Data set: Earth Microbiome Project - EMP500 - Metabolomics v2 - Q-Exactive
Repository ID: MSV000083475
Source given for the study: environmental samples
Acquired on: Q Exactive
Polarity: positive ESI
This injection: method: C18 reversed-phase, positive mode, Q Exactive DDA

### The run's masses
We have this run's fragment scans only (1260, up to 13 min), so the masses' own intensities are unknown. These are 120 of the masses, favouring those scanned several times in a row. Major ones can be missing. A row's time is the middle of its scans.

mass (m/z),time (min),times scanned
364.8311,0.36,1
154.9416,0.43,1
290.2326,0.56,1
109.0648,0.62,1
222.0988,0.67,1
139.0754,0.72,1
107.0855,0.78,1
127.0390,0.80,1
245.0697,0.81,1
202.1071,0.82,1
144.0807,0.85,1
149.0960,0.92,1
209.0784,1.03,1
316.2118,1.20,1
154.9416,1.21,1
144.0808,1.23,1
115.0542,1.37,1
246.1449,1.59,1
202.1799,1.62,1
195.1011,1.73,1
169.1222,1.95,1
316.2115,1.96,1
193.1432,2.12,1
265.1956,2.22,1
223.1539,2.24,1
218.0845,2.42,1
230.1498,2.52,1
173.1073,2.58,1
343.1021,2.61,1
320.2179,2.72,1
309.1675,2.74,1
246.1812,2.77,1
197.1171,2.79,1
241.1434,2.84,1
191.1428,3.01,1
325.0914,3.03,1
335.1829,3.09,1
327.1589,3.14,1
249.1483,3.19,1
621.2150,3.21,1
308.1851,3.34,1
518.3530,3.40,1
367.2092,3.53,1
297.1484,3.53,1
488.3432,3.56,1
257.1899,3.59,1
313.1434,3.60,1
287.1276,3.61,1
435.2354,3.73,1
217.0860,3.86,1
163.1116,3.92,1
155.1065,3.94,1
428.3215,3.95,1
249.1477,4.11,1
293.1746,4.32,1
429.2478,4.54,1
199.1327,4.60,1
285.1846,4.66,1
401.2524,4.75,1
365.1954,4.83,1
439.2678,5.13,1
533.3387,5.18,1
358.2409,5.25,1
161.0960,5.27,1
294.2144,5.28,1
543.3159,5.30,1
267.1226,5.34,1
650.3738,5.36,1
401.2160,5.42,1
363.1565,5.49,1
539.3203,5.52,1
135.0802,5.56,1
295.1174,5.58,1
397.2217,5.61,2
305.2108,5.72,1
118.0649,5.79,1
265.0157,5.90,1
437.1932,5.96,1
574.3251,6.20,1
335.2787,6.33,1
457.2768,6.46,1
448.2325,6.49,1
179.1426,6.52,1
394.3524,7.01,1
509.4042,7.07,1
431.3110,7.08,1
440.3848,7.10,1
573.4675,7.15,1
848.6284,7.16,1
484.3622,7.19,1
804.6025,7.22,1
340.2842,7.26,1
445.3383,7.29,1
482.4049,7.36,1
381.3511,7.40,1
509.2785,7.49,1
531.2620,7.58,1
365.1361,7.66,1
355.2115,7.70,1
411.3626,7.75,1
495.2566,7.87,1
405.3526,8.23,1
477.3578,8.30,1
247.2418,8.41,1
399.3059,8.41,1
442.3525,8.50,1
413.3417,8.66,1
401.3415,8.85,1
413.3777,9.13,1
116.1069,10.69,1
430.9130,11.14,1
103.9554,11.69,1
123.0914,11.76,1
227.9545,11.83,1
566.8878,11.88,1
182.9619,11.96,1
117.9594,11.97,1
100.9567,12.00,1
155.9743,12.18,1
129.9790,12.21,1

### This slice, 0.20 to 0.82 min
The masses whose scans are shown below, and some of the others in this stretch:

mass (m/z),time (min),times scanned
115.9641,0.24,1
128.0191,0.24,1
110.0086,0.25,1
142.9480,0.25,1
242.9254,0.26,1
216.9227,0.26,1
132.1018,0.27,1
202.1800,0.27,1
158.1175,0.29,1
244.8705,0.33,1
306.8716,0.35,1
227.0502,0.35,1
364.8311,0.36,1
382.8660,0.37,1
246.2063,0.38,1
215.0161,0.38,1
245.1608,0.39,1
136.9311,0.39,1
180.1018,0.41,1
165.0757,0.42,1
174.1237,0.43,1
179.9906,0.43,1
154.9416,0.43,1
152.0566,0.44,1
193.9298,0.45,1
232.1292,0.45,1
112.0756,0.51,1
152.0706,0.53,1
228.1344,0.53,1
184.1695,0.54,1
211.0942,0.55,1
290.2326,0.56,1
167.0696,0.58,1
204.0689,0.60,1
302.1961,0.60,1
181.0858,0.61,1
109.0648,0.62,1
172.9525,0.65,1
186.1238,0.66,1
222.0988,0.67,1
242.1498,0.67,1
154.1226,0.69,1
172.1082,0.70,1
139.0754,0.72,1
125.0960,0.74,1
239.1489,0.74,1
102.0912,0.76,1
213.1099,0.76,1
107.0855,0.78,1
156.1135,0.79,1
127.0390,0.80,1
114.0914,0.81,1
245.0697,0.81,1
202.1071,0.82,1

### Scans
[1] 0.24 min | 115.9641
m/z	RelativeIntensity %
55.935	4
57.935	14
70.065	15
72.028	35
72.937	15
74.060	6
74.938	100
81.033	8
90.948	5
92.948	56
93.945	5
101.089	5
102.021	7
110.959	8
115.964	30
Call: Probably not a sample metabolite as such: nickel adduct ion, NiC2H4NO+. Confidence 0.77.

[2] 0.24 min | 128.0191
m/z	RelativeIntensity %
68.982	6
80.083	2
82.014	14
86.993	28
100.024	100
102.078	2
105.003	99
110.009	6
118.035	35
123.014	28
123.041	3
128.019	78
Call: Probably not a sample metabolite as such: magnesium adduct ion, MgC3H6NO3+. Confidence 0.73.

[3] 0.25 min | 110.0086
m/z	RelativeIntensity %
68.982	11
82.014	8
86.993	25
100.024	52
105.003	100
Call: Probably not a sample metabolite as such: magnesium adduct ion, MgC3H4NO2+. Confidence 0.97.

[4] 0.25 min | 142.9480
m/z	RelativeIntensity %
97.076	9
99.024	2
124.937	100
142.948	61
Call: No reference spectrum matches. No confident formula. Neutral losses: H2O to 124.937.

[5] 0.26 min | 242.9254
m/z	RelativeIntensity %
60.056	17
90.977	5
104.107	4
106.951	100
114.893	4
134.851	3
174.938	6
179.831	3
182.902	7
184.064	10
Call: Reads as inorganic or metal-containing ion. Confidence 0.80.

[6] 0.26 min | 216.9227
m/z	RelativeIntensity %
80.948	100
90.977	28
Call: Probably not a sample metabolite as such: salt cluster ion, C2H2O4ClNa4+. Confidence 0.97.

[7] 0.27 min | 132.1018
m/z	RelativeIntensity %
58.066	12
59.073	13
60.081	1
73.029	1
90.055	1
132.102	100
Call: Likely Beta-alanine betaine, C[N+](C)(C)CCC(=O)[O-] or a close isomer (C6H13NO2, [M+H]+). Confidence 0.75. Likely class: Organonitrogen compounds.
Assigned peaks: 132.102 C6H14NO2+ (precursor) | 90.055 C3H8NO2+ loss of C3H6 | 73.029 C3H5O2+ loss of C3H9N | 60.081 C3H10N+ protonated trimethylamine | 58.066 C3H8N+ dimethyliminium

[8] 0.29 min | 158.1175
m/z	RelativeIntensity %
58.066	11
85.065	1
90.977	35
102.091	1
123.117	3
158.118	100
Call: Ion C8H16NO2+, likely [M+H]+ of C8H15NO2; structure open.

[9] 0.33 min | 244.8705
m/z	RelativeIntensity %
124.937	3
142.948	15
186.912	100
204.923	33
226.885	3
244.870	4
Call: Reads as inorganic or metal-containing ion. Confidence 0.80.

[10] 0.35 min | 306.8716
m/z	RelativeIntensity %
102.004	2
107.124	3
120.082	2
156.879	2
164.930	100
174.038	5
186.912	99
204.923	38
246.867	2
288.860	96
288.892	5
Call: Reads as inorganic or metal-containing ion. Confidence 0.80.

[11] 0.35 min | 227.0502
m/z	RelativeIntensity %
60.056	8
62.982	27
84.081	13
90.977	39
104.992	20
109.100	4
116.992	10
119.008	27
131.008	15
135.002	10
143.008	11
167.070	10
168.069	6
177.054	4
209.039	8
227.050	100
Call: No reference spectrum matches. No confident formula. Neutral losses: H2O to 209.039. Low-mass fragments fit 167.070 C9H11O3+, 84.081 C5H10N+.

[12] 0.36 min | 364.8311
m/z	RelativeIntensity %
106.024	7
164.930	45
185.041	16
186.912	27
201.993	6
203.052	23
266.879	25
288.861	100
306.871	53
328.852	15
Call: Reads as inorganic or metal-containing ion. Confidence 0.80.

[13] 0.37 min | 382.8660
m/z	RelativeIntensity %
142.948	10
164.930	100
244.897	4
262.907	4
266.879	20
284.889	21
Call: Reads as inorganic or metal-containing ion. Confidence 0.80.

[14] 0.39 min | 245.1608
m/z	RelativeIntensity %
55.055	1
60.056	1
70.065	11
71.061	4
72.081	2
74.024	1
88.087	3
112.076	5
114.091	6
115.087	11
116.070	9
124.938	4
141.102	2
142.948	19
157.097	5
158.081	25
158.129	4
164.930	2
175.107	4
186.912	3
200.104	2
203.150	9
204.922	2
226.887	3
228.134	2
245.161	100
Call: Ion C10H21N4O3+, likely [M+H]+ of C10H20N4O3; structure open. Confidence 0.94. Likely class: Carboxylic acids and derivatives.
Candidates for C10H20N4O3 [M+H]+, with the chance of each: CC(=O)NC(CCCNC(=N)N(C)C)C(=O)O (in silico) (10%) | CN=C(NC)NCCCC(NC(C)=O)C(=O)O (in silico) (4%) | something else (86%)
Assigned peaks: 245.161 C10H21N4O3+ (precursor) | 228.134 C10H18N3O3+ loss of NH3 | 203.150 C8H19N4O2+ loss of C2H2O | 175.107 C7H15N2O3+ loss of C3H6N2 | 158.129 C7H16N3O+ loss of C3H5NO2 | 158.081 C7H12NO3+ loss of C3H9N3 | 157.097 C7H13N2O2+ loss of C3H8N2O | 141.102 C7H13N2O+ loss of C3H8N2O2 | 116.070 C5H10NO2+ loss of C5H11N3O | 115.087 C5H11N2O+ loss of C5H10N2O2 | 114.091 C6H12NO+ loss of C4H9N3O2 | 112.076 C6H10NO+ loss of C4H11N3O2 | 88.087 C3H10N3+ loss of C7H11NO3 | 74.024 C2H4NO2+ loss of C8H17N3O | 72.081 C4H10N+ loss of C6H11N3O3 | 71.061 C3H7N2+ loss of C7H14N2O3 | 70.065 C4H8N+ loss of C6H13N3O3

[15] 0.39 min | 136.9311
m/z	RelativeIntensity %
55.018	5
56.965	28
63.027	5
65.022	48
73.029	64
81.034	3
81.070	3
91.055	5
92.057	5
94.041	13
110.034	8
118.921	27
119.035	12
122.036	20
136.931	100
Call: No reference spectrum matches. No confident formula. Neutral losses: H2O to 118.921, HPO3 to 56.965.

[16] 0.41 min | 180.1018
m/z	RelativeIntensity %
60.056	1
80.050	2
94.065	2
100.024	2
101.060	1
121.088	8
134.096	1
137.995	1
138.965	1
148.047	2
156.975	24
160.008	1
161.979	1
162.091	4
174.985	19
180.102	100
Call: Ion C10H14NO2+, likely [M+H]+ of C10H13NO2; structure open.

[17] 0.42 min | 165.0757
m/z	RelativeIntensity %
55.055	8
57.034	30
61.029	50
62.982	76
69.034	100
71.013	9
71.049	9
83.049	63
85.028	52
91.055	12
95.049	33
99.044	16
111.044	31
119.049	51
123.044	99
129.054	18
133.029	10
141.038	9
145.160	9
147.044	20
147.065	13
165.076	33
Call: Ion C6H13O5+, likely [M+H]+ of C6H12O5; structure open. Confidence 0.79. Likely class: Organooxygen compounds.
Candidates, with the chance of each: 1,5-anhydro-glucitol, OCC1OCC(O)C(O)C1O as [M+H]+ (32%) | Mannitol, OCC(O)C(O)C(O)C(O)CO as [M+H-H2O]+ (14%) | 2,4-bis(hydroxymethyl)oxolane-3,4-diol, OCC1OCC(O)(CO)C1O as [M+H]+ (10%) | 2-[(1R)-1,2-dihydroxyethyl]oxolane-3,4-diol, OCC(O)C1OCC(O)C1O as [M+H]+ (7%) | something else (37%)
Assigned peaks: 165.076 C6H13O5+ (precursor) | 147.065 C6H11O4+ loss of H2O | 129.054 C6H9O3+ loss of 2 H2O | 111.044 C6H7O2+ loss of 3 H2O | 99.044 C5H7O2+ | 85.028 C4H5O2+ | 83.049 C5H7O+ | 71.049 C4H7O+ loss of C2H6O4 | 71.013 C3H3O2+ | 69.034 C4H5O+ | 61.029 C2H5O2+ loss of C4H8O3 | 57.034 C3H5O+ loss of C3H8O4 | 55.055 C4H7+ loss of C2H6O5

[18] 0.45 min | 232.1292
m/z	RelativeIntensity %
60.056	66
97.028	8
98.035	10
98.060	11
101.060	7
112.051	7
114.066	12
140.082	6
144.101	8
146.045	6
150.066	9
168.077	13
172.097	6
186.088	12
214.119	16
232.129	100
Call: Best ion formula, uncertain: C9H18N3O4+. Confidence 0.70.
Assigned peaks: 232.129 C9H18N3O4+ (precursor) | 214.119 C9H16N3O3+ loss of H2O | 186.088 C7H12N3O3+ loss of C2H6O | 172.097 C8H14NO3+ loss of CH4N2O | 168.077 C7H10N3O2+ | 150.066 C7H8N3O+ | 146.045 C5H8NO4+ loss of C4H10N2 | 144.101 C7H14NO2+ loss of C2H4N2O2 | 140.082 C6H10N3O+ loss of C3H8O3 | 114.066 C4H8N3O+ loss of C5H10O3 | 112.051 C4H6N3O+ loss of C5H12O3 | 101.060 C5H9O2+ loss of C4H9N3O2 | 98.060 C5H8NO+ loss of C4H10N2O3 | 98.035 C3H4N3O+ loss of C6H14O3 | 97.028 C5H5O2+ loss of C4H13N3O2

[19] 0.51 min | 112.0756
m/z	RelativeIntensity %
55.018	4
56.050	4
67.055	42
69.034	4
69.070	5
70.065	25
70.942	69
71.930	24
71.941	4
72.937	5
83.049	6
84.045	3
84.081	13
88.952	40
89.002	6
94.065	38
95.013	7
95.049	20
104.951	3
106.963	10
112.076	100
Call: The ion is C6H10NO+.

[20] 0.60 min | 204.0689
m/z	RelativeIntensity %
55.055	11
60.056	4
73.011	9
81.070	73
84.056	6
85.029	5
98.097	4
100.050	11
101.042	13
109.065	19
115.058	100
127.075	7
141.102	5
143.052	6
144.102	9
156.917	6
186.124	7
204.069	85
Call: The ion is C8H14NO3S+. Confidence 0.98.
Assigned peaks: 204.069 C8H14NO3S+ (precursor) | 144.102 C7H14NO2+ loss of COS | 143.052 C7H11OS+ loss of CH3NO2 | 127.075 C7H11O2+ loss of CH3NOS | 115.058 C6H11S+ loss of C2H3NO3 | 109.065 C7H9O+ loss of CH5NO2S | 101.042 C5H9S+ loss of C3H5NO3 | 98.097 C6H12N+ loss of C2H2O3S | 85.029 C4H5O2+ loss of C4H9NOS | 81.070 C6H9+ loss of C2H5NO3S | 73.011 C3H5S+ loss of C5H9NO3 | 55.055 C4H7+ loss of C4H7NO3S

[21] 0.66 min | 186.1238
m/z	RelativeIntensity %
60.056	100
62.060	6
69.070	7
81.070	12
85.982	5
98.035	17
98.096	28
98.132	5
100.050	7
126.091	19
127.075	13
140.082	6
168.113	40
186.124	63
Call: Ion C8H16N3O2+, likely [M+H]+ of C8H15N3O2; structure open. Confidence 0.86.
Assigned peaks: 186.124 C8H16N3O2+ (precursor) | 168.113 C8H14N3O+ loss of H2O | 140.082 C6H10N3O+ loss of C2H6O | 127.075 C7H11O2+ loss of CH5N3 | 126.091 C7H12NO+ loss of CH4N2O | 100.050 C3H6N3O+ loss of C5H10O | 98.096 C6H12N+ loss of C2H4N2O2 | 98.035 C3H4N3O+ loss of C5H12O | 81.070 C6H9+ loss of C2H7N3O2 | 69.070 C5H9+ loss of C3H7N3O2

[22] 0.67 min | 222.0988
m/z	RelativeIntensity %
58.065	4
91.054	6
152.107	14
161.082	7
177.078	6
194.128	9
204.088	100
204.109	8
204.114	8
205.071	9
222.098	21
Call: Ion C9H12N5O2+, likely [M+H]+ of C9H11N5O2; structure open. Confidence 0.90.
Assigned peaks: 222.098 C9H12N5O2+ (precursor) | 205.071 C9H9N4O2+ loss of NH3 | 204.088 C9H10N5O+ loss of H2O | 177.078 C8H9N4O+ loss of CH3NO | 161.082 C8H9N4+ loss of CH3NO2

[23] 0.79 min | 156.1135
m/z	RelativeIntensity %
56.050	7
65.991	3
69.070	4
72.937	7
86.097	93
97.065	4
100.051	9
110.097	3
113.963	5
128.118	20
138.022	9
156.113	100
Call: Ion C7H14N3O+, likely [M+H]+ of C7H13N3O; structure open. Confidence 0.94.
Candidates for C7H13N3O [M+H]+, with the chance of each: 2-amino-4-butyl-1,4-dihydroimidazol-5-one, CCCCC1N=C(N)NC1=O (15%) | 2-amino-4,4-diethyl-1H-imidazol-5-one, CCC1(CC)N=C(N)NC1=O (10%) | 2-amino-4-(2-methylpropyl)-1,4-dihydroimidazol-5-one, CC(C)CC1N=C(N)NC1=O (5%) | something else (70%)
Assigned peaks: 156.113 C7H14N3O+ (precursor) | 128.118 C6H14N3+ loss of CO | 100.051 C3H6N3O+ loss of C4H8 | 97.065 C6H9O+ loss of CH5N3 | 86.097 C5H12N+ loss of C2H2N2O | 69.070 C5H9+ loss of C2H5N3O | 56.050 C3H6N+ loss of C4H8N2O

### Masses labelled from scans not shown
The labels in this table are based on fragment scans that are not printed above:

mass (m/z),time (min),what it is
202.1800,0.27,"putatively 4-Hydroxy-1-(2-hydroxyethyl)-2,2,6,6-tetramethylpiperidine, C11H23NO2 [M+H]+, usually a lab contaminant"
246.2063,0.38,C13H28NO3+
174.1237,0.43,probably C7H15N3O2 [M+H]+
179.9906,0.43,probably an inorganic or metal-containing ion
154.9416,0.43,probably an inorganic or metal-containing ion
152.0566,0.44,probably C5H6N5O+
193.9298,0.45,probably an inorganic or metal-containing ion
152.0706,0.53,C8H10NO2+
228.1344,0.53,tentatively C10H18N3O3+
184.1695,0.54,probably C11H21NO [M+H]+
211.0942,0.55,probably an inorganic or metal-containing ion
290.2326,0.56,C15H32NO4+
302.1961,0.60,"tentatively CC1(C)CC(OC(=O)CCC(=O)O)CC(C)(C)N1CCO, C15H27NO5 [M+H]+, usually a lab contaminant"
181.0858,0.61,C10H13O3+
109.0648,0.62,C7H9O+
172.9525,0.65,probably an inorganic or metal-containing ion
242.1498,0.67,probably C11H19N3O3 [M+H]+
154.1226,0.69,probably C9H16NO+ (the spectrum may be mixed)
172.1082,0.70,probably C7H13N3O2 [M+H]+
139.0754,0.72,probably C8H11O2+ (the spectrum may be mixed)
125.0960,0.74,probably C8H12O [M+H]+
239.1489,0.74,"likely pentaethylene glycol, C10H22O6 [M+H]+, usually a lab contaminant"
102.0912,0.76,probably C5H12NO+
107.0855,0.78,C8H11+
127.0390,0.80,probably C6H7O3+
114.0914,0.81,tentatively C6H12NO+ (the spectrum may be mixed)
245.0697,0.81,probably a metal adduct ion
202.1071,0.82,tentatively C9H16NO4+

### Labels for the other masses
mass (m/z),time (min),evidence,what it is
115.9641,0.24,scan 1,probably a nickel adduct ion
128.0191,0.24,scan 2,probably a magnesium adduct ion
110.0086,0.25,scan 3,probably a magnesium adduct ion
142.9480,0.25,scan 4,unlabelled
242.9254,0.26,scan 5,probably an inorganic or metal-containing ion
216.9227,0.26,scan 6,probably a salt cluster ion
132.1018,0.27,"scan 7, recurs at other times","likely Beta-alanine betaine or an isomer, C6H13NO2 [M+H]+ (perhaps background, or a peak's tail)"
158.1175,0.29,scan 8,probably C8H15NO2 [M+H]+
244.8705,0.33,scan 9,probably an inorganic or metal-containing ion
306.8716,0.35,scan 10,probably an inorganic or metal-containing ion
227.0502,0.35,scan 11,unlabelled
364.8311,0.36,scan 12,probably an inorganic or metal-containing ion
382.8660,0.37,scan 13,probably an inorganic or metal-containing ion
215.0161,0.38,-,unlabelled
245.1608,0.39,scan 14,probably C10H20N4O3 [M+H]+
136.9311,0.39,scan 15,unlabelled
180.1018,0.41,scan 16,probably C10H13NO2 [M+H]+
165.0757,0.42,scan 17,probably C6H12O5 [M+H]+
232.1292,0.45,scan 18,tentatively C9H18N3O4+
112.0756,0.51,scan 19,probably C6H10NO+
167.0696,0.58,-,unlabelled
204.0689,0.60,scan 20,C8H14NO3S+
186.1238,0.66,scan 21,probably C8H15N3O2 [M+H]+
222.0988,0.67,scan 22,probably C9H11N5O2 [M+H]+
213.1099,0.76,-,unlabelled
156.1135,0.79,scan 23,probably C7H13N3O [M+H]+